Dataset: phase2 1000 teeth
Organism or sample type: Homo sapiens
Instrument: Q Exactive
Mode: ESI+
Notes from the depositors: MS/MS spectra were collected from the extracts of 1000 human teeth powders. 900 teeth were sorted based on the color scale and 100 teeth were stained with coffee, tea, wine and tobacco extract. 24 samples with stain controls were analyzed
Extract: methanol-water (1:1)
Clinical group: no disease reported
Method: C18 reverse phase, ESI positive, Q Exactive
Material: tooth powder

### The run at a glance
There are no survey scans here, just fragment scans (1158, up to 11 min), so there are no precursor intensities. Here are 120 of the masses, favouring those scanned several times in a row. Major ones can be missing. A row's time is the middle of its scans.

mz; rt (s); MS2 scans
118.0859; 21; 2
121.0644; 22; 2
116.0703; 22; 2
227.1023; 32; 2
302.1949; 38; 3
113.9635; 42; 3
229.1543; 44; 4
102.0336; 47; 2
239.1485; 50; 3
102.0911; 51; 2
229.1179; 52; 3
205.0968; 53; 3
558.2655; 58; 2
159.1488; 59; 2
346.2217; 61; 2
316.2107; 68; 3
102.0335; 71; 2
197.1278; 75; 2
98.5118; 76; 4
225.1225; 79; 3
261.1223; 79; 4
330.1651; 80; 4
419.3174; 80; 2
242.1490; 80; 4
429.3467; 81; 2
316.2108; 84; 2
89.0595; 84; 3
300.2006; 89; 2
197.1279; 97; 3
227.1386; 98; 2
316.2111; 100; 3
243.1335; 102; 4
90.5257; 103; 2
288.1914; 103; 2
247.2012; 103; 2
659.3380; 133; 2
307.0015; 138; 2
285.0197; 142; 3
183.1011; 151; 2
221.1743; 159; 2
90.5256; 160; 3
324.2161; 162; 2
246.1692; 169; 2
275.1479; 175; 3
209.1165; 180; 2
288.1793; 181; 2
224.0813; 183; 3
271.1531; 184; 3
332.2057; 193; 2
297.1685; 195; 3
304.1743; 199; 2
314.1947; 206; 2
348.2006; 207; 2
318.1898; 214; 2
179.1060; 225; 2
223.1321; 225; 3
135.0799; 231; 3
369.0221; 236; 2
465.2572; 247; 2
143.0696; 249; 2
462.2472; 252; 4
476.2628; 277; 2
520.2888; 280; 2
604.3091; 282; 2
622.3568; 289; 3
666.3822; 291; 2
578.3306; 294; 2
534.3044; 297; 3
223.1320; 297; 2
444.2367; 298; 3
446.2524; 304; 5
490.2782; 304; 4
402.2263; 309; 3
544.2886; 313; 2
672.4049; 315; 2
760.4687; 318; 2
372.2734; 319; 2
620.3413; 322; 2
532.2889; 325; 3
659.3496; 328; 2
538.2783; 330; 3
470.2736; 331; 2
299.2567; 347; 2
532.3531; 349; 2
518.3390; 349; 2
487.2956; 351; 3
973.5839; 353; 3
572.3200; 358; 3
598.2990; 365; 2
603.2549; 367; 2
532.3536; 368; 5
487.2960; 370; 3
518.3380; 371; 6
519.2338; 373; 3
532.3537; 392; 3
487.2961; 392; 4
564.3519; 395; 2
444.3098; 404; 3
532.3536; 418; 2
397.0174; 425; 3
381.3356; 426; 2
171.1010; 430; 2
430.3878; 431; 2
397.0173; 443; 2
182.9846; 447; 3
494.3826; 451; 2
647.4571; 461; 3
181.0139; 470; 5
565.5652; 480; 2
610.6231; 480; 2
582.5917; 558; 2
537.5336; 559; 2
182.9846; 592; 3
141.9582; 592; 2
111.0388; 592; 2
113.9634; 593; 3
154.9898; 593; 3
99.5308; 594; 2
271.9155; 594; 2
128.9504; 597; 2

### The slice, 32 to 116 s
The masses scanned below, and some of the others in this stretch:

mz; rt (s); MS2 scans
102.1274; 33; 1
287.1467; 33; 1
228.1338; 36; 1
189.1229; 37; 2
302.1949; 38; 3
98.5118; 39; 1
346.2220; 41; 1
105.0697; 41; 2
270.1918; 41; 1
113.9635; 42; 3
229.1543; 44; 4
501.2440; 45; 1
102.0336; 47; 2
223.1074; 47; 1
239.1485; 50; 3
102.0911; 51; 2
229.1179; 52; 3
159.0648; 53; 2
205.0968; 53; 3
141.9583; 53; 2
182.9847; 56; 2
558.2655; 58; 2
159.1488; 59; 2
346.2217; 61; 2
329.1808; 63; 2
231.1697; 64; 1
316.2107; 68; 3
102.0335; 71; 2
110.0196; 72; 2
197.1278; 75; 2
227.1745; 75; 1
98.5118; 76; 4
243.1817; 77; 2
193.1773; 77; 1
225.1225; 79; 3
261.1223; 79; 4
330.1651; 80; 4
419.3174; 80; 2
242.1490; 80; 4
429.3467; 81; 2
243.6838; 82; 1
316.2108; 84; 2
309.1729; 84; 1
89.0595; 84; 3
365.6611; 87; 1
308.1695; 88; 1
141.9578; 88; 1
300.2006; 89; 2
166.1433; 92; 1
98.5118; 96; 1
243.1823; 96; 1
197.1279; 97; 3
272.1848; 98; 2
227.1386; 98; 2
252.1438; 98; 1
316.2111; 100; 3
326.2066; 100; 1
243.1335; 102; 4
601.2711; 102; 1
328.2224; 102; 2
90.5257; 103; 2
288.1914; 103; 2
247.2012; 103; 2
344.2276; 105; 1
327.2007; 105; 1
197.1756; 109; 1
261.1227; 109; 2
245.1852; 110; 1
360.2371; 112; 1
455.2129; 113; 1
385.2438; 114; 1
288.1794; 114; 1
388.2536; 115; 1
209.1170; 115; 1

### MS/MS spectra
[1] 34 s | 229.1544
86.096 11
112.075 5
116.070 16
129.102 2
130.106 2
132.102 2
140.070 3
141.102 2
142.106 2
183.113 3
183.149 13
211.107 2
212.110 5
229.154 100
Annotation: Assigned ions: 183.149 C10H19N2O+, 116.070 C5H10NO2+. Likely formula C11H20N2O3 ([M+H]+, ion C11H21N2O3+). (p = 0.96). Likely class: Carboxylic acids and derivatives.
Structure candidates for C11H20N2O3 [M+H]+, most likely first:
- Leucylproline, CC(C)CC(N)C(=O)N1CCCC1C(=O)O: 0.05
- Pro-ile, CCC(C)C(NC(=O)C1CCCN1)C(=O)O: 0.04
- H-Ile-Pro-OH, CCC(C)C(N)C(=O)N1CCCC1C(=O)O: 0.04
- not listed: 0.87

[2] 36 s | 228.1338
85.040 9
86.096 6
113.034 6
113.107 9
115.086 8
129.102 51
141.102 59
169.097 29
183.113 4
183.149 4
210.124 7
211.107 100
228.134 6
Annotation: Fragment formulas: 211.107 C10H15N2O3+, 141.102 C7H13N2O+. Likely formula C10H17N3O3 ([M+H]+, ion C10H18N3O3+). (p = 0.86). Likely class: Carboxylic acids and derivatives.
Structure candidates for C10H17N3O3 [M+H]+, most likely first:
- Cordycedipeptide A, CCC(C)C1NC(=O)C(CC(N)=O)NC1=O: 0.39
- CC(C)CC1NC(=O)C(CC(N)=O)NC1=O: 0.20
- not listed: 0.41

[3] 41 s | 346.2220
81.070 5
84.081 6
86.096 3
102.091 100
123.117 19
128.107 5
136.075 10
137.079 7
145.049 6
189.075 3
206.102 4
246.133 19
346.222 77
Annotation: Assigned ions: 246.133 C11H20NO5+, 123.117 C9H15+, 102.091 C5H12NO+. Likely formula C17H31NO6 ([M+H]+, ion C17H32NO6+). (p = 0.91).
Structure candidates for C17H31NO6 [M+H]+, most likely first:
- CC1(C)CC(O)CC(C)(C)N1CCOC(=O)CCC(=O)OCCO (in silico): 0.16
- COC(=O)CC(OCCN1C(C)(C)CC(O)CC1(C)C)C(=O)OC: 0.03
- not listed: 0.81

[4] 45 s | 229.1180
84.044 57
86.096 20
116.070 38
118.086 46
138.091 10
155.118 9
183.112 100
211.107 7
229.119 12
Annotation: Formula C10H16N2O4, ion [M+H]+. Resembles Pyroglutamylvaline (OC(=O)C(NC(=O)C1CCC(=O)N1)C(C)C) but not peak for peak; possibly an isomer.

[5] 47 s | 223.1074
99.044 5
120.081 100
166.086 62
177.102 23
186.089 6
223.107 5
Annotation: [M+H]+ of Glycyl-L-phenylalanine (C11H14N2O3); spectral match. NCC(=O)NC(Cc1ccccc1)C(=O)O

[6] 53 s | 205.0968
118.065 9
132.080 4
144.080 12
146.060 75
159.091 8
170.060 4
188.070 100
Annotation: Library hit: Tryptophan; C11H12N2O2; [M+H]+; NC(Cc1c[nH]c2ccccc12)C(=O)O. Alternative with the same formula: O=C(O)CNCc1c[nH]c2ccccc12. Class: Indoles and derivatives.

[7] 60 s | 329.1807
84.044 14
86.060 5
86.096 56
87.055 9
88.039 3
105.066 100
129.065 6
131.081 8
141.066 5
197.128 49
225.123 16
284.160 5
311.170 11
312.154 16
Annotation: Assigned product ions: 105.066 C3H9N2O2+, 86.096 C5H12N+. Likely formula C14H24N4O5 ([M+H]+, ion C14H25N4O5+). (p = 0.93).
Structure candidates for C14H24N4O5 [M+H]+, most likely first:
- CC(C)CC(NC(=O)C1CCC(=O)N1)C(=O)NC(CO)C(N)=O (in silico): 0.19
- not listed: 0.81

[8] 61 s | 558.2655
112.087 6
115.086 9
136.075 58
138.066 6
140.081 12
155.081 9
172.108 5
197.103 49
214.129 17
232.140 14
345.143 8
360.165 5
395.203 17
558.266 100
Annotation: Assigned ions: 214.129 C8H16N5O2+, 197.103 C8H13N4O2+, 136.075 C8H10NO+. Likely formula C26H35N7O7 ([M+H]+, ion C26H36N7O7+). (p = 1.00).
Structure candidates for C26H35N7O7 [M+H]+, most likely first:
- N=C(N)NCCCC(NC(=O)CN)C(=O)NC(Cc1ccc(O)cc1)C(=O)NC(Cc1ccc(O)cc1)C(=O)O (in silico): 0.13
- not listed: 0.87

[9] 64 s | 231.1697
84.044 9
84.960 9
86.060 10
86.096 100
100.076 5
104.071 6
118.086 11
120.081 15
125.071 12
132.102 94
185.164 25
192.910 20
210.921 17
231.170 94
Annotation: Likely formula C11H22N2O3 ([M+H]+, ion C11H23N2O3+). (p = 0.97). Likely class: Carboxylic acids and derivatives.
Structure candidates for C11H22N2O3 [M+H]+, most likely first:
- Valylleucine, CC(C)CC(NC(=O)C(N)C(C)C)C(=O)O: 0.06
- ValylIsoleucine, CCC(C)C(NC(=O)C(N)C(C)C)C(=O)O: 0.06
- not listed: 0.88

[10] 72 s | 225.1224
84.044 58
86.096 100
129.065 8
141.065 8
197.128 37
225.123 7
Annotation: Ion formula C11H17N2O3+; adduct and structure open. (p = 1.00) Likely class: Carboxylic acids and derivatives.

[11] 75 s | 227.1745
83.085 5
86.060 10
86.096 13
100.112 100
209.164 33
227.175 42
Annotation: Ion formula C12H23N2O2+; adduct and structure open. (p = 0.99)

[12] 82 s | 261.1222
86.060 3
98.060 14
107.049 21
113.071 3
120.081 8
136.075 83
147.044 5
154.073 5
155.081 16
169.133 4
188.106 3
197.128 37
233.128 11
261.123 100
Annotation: Marker ions: 136.075 tyrosine immonium, 107.049 hydroxybenzyl. Level 3: C14H16N2O3 | [M+H]+ | cyclo(tyrosyl-prolyl) or isomer | O=C1C(Cc2ccc(O)cc2)N=C(O)C2CCCN12. Class: Carboxylic acids and derivatives.

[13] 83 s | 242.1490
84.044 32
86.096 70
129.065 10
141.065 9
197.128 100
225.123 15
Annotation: Fragment formulas: 197.128 C10H17N2O2+, 86.096 C5H12N+, 84.044 C4H6NO+. Tentatively CC(C)CC1NC(=O)C(CCC(N)=O)NC1=O or a related isomer (C11H19N3O3, [M+H]+). (p = 0.63) Likely class: Carboxylic acids and derivatives.

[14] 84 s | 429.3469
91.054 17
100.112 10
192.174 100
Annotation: Assigned product ions: 192.174 C13H22N+, 100.112 C6H14N+, 91.054 C7H7+. Ion formula probably C27H45N2O2+. (p = 0.53)

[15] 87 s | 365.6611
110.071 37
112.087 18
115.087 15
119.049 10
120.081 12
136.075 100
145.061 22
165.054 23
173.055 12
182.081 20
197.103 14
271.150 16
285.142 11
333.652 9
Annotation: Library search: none. No confident formula. By mass alone: 145.061 C5H9N2O3+, 136.075 C8H10NO+, 115.087 C5H11N2O+, 112.087 C5H10N3+, 110.071 C5H8N3+.

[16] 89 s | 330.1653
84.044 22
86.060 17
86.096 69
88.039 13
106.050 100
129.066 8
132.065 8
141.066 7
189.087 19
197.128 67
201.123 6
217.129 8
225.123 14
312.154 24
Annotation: Fragments: 312.154 C14H22N3O5+, 197.128 C10H17N2O2+, 106.050 C3H8NO3+, 86.096 C5H12N+. Ion formula C14H24N3O6+; adduct and structure open. (p = 1.00). Likely class: Carboxylic acids and derivatives.
Structure candidates, most likely first:
- Glu-Leu-Ser, CC(C)CC(NC(=O)C(N)CCC(=O)O)C(=O)NC(CO)C(=O)O as [M+H-H2O]+: 0.12
- CC(C)CC(NC(=O)C1CCC(=O)N1)C(=O)NC(CO)C(=O)O as [M+H]+ (in silico): 0.07
- Glu-Ile-Ser, CCC(C)C(NC(=O)C(N)CCC(=O)O)C(=O)NC(CO)C(=O)O as [M+H-H2O]+: 0.04
- not listed: 0.77

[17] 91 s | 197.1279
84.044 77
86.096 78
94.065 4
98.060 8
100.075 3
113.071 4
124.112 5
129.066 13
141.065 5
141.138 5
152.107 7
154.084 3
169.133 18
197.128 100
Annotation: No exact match. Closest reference: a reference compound, C=CC=CC(=O)NCCCCCN ([M+H]+ 183.1492), shifted by +13.9793 (+O -H2). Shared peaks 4, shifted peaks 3. Likely C10H16N2O2, observed as [M+H]+. Treat the relationship as a lead only.

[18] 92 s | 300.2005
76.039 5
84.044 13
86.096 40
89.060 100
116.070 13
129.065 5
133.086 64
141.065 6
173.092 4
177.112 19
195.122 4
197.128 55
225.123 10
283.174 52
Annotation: Ion formula C12H30NO7+; adduct and structure open. (p = 1.00)

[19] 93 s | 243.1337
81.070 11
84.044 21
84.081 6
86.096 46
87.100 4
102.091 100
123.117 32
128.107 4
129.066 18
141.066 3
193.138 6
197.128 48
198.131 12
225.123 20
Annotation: Likely formula C11H18N2O4 ([M+H]+, ion C11H19N2O4+). (p = 0.90). Likely class: Carboxylic acids and derivatives.
Structure candidates for C11H18N2O4 [M+H]+, most likely first:
- CC(C)CC1NC(=O)C(CCC(=O)O)NC1=O: 0.15
- Pyroglutamylleucine, CC(C)CC(NC(=O)C1CCC(=O)N1)C(=O)O: 0.06
- 3-(5-butan-2-yl-3,6-dioxopiperazin-2-yl)propanoic acid, CCC(C)C1NC(=O)C(CCC(=O)O)NC1=O: 0.04
- PyroglutamylIsoleucine, CCC(C)C(NC(=O)C1CCC(=O)N1)C(=O)O: 0.03
- not listed: 0.72

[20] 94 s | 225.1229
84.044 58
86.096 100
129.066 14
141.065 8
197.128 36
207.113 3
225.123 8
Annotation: Elutes with scan 13, and the two masses fit one molecule, C11H19N3O3, as [M+H]+ there and [M+H-NH3]+ here. So this ion is probably C11H17N2O3+.

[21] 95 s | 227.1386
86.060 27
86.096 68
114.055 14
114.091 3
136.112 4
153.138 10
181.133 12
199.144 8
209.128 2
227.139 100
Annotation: Fragment formulas: 86.096 C5H12N+, 86.060 C4H8NO+. Likely formula C11H18N2O3 ([M+H]+, ion C11H19N2O3+). (p = 0.98).
Structure candidates for C11H18N2O3 [M+H]+, most likely first:
- CC(C)CC1NC(=O)C2C(O)CCN2C1=O: 0.27
- cyclo(L-Leu-L-4-Hyp), CC(C)CC1NC(=O)C2CC(O)CN2C1=O: 0.12
- cyclo(2-Hydroxy-Pro-Leu), CC(C)CC1NC(=O)C2(O)CCCN2C1=O: 0.09
- CCC(C)C1NC(=O)C2C(O)CCN2C1=O: 0.06
- CC(C)CC1N=C(O)C2CCC(O)N2C1=O: 0.06
- not listed: 0.40

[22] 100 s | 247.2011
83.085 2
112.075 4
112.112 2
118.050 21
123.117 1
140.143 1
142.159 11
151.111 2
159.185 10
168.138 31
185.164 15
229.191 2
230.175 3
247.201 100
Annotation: Likely formula C12H26N2O3 ([M+H]+, ion C12H27N2O3+). (p = 0.85). Likely class: Carboxylic acids and derivatives.
Structure candidates for C12H26N2O3 [M+H]+, most likely first:
- NCCCCCCCCCNC(=O)OCCO (in silico): 0.13
- not listed: 0.87

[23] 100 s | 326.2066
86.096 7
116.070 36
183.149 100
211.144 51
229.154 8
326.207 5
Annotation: Likely formula C16H27N3O4 ([M+H]+, ion C16H28N3O4+). (p = 1.00).
Structure candidates for C16H27N3O4 [M+H]+, most likely first:
- Pro-Ile-Pro, CCC(C)C(NC(=O)C1CCCN1)C(=O)N1CCCC1C(=O)O: 0.47
- Pro-Leu-Pro, CC(C)CC(NC(=O)C1CCCN1)C(=O)N1CCCC1C(=O)O: 0.14
- not listed: 0.39

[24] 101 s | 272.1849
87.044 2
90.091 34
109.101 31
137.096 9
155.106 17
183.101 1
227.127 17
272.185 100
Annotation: Likely formula C14H25NO4 ([M+H]+, ion C14H26NO4+). (p = 0.71) Likely class: Carboxylic acids and derivatives.

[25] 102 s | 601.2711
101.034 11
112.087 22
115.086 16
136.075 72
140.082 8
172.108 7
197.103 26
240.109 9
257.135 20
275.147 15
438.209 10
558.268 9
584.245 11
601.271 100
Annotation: Likely formula C27H36N8O8 ([M+H]+, ion C27H37N8O8+). (p = 0.99). Likely class: Polypeptides.
Structure candidates for C27H36N8O8 [M+H]+, most likely first:
- N=C(N)NCCCC(NC(=O)CNC(N)=O)C(=O)NC(Cc1ccc(O)cc1)C(=O)NC(Cc1ccc(O)cc1)C(=O)O (in silico): 0.17
- not listed: 0.83

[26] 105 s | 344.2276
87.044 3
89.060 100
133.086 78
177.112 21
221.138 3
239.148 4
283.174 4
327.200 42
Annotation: Fragments: 327.200 C14H31O8+, 133.086 C6H13O3+, 89.060 C4H9O2+. [M+NH4]+ of C14H30O8: heptaethylene glycol, OCCOCCOCCOCCOCCOCCOCCO. (p = 0.96). Likely class: Organooxygen compounds.
Structure candidates for C14H30O8 [M+NH4]+, most likely first:
- heptaethylene glycol, OCCOCCOCCOCCOCCOCCOCCO: 0.96
- not listed: 0.04

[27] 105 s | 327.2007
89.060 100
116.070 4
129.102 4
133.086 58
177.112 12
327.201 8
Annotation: Appears at about the same time as scan 26, and the two masses fit one molecule, C14H30O8, as [M+NH4]+ there and [M+H]+ here. The ion is then C14H31O8+.

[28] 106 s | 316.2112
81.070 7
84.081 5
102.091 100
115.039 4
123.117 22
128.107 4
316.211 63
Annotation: Likely formula C16H29NO5 ([M+H]+, ion C16H30NO5+). (p = 0.91). Likely class: Fatty Acyls.
Structure candidates for C16H29NO5 [M+H]+, most likely first:
- COC(=O)CCC(=O)OCCN1C(C)(C)CC(O)CC1(C)C: 0.11
- CC1(C)CC(OC(=O)CCCC(=O)O)CC(C)(C)N1CCO (in silico): 0.03
- COC(=O)CCC(=O)OC1CC(C)(C)N(CCO)C(C)(C)C1 (in silico): 0.03
- not listed: 0.83

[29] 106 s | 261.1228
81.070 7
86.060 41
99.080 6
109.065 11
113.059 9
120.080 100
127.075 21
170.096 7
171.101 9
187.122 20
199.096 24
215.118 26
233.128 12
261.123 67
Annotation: Ion formula C14H17N2O3+; adduct and structure open. (p = 1.00) Likely class: Carboxylic acids and derivatives.

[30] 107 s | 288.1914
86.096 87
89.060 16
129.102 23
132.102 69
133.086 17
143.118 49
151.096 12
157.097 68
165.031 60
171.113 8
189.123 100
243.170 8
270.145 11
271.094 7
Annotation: Peaks explained: 189.123 C8H17N2O3+, 157.097 C7H13N2O2+, 143.118 C7H15N2O+, 132.102 C6H14NO2+, 129.102 C6H13N2O+, 86.096 C5H12N+. Likely formula C13H25N3O4 ([M+H]+, ion C13H26N3O4+). (p = 0.97). Likely class: Polypeptides.
Structure candidates for C13H25N3O4 [M+H]+, most likely first:
- Val-Gly-Leu, CC(C)CC(NC(=O)CNC(=O)C(N)C(C)C)C(=O)O: 0.23
- Val-Gly-Ile, CCC(C)C(NC(=O)CNC(=O)C(N)C(C)C)C(=O)O: 0.16
- not listed: 0.61

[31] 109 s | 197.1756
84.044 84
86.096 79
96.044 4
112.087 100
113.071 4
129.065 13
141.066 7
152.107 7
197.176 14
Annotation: Likely formula C10H20N4 ([M+H]+, ion C10H21N4+). (p = 0.74)

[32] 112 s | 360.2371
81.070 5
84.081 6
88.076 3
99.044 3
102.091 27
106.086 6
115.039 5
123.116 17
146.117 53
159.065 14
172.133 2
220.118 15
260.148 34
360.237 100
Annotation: Likely formula C18H33NO6 ([M+H]+, ion C18H34NO6+). (p = 0.99). Likely class: Fatty Acyls.
Structure candidates for C18H33NO6 [M+H]+, most likely first:
- COC(=O)CCC(=O)OCCOCCN1C(C)(C)CC(O)CC1(C)C (in silico): 0.13
- COC(=O)CCC(=O)OC1CC(C)(C)N(OCC(C)(C)O)C(C)(C)C1: 0.07
- not listed: 0.80

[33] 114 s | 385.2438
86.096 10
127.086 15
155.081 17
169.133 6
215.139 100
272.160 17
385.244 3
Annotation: Fragments: 272.160 C12H22N3O4+, 215.139 C10H19N2O3+, 155.081 C7H11N2O2+, 127.086 C6H11N2O+. Likely formula C18H32N4O5 ([M+H]+, ion C18H33N4O5+). (p = 1.00). Likely class: Polypeptides.
Structure candidates for C18H32N4O5 [M+H]+, most likely first:
- CCC(C)C(N)C(=O)NCC(=O)N1CCCC1C(=O)NC(C(=O)O)C(C)C (in silico): 0.11
- CC(C)CC(N)C(=O)NCC(=O)N1CCCC1C(=O)NC(C(=O)O)C(C)C (in silico): 0.11
- not listed: 0.78

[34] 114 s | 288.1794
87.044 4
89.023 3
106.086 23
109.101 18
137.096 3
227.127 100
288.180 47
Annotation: Ion formula probably C14H26NO5+. Another ion of the same compound would help confirm this. (p = 0.63)

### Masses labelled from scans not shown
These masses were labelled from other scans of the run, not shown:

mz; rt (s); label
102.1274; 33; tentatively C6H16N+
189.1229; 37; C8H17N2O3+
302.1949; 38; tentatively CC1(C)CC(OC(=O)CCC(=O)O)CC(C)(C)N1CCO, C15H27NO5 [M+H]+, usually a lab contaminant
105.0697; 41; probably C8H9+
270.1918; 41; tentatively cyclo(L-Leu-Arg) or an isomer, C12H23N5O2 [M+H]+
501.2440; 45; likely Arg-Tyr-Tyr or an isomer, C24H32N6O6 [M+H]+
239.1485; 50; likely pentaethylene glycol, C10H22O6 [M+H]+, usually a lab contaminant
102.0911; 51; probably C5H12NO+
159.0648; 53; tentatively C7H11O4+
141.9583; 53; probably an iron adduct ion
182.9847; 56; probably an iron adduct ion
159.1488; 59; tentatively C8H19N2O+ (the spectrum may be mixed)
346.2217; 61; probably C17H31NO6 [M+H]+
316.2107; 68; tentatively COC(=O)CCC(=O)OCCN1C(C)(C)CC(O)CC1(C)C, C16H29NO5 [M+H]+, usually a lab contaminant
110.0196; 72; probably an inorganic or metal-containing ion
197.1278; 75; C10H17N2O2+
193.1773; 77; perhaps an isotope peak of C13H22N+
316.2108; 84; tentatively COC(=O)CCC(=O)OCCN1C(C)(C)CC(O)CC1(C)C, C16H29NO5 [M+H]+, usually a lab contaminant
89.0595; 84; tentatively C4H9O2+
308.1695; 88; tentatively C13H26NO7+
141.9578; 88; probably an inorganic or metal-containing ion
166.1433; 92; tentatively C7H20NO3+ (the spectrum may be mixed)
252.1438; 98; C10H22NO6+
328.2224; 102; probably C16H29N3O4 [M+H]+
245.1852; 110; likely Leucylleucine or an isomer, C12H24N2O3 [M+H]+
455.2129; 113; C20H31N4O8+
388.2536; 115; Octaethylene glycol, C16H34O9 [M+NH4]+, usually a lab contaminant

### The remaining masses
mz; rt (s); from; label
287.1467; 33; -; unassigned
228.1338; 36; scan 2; probably C10H17N3O3 [M+H]+
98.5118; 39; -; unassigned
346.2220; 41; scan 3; probably C17H31NO6 [M+H]+
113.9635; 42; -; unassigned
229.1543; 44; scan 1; probably C11H20N2O3 [M+H]+
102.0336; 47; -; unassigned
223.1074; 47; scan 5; putatively Glycyl-L-phenylalanine, C11H14N2O3 [M+H]+
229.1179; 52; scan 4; tentatively Pyroglutamylvaline or an isomer, C10H16N2O4 [M+H]+
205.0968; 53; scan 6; putatively Tryptophan or an isomer, C11H12N2O2 [M+H]+
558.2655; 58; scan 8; probably C26H35N7O7 [M+H]+
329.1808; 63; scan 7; probably C14H24N4O5 [M+H]+
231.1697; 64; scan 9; probably C11H22N2O3 [M+H]+
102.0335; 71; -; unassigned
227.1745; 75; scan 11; C12H23N2O2+
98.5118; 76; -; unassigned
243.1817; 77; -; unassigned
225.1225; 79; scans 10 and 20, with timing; probably [M+H-NH3]+ of the molecule that gives 242.1490 (tentatively CC(C)CC1NC(=O)C(CCC(N)=O)NC1=O or an isomer)
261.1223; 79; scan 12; tentatively cyclo(tyrosyl-prolyl) or an isomer, C14H16N2O3 [M+H]+
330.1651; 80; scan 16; C14H24N3O6+
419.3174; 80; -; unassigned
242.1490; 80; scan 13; tentatively CC(C)CC1NC(=O)C(CCC(N)=O)NC1=O or an isomer, C11H19N3O3 [M+H]+
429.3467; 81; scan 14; tentatively C27H45N2O2+
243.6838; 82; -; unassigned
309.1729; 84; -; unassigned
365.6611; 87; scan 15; unassigned
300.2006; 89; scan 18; C12H30NO7+
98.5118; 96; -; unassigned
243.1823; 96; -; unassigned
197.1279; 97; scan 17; probably C10H16N2O2 [M+H]+
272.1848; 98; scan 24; probably C14H25NO4 [M+H]+
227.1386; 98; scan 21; probably C11H18N2O3 [M+H]+
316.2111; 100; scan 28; probably C16H29NO5 [M+H]+
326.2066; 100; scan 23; probably C16H27N3O4 [M+H]+
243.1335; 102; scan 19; probably C11H18N2O4 [M+H]+
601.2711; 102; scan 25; probably C27H36N8O8 [M+H]+
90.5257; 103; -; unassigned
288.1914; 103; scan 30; probably C13H25N3O4 [M+H]+
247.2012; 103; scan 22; probably C12H26N2O3 [M+H]+
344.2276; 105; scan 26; heptaethylene glycol, C14H30O8 [M+NH4]+, usually a lab contaminant
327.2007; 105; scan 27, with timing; probably [M+H]+ of the molecule that gives 344.2276 (heptaethylene glycol), usually a lab contaminant
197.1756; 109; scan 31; probably C10H20N4 [M+H]+
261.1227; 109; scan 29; C14H17N2O3+
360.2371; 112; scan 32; probably C18H33NO6 [M+H]+
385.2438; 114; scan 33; probably C18H32N4O5 [M+H]+
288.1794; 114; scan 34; tentatively C14H26NO5+
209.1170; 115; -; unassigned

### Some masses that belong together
- At 80 s, 2 masses probably come from one molecule, tentatively CC(C)CC1NC(=O)C(CCC(N)=O)NC1=O or an isomer (C11H19N3O3): 242.1490 [M+H]+ and 225.1225 [M+H-NH3]+.
- At 105 s, 2 masses probably come from one molecule, heptaethylene glycol (C14H30O8), usually a lab contaminant: 344.2276 [M+NH4]+ and 327.2007 [M+H]+.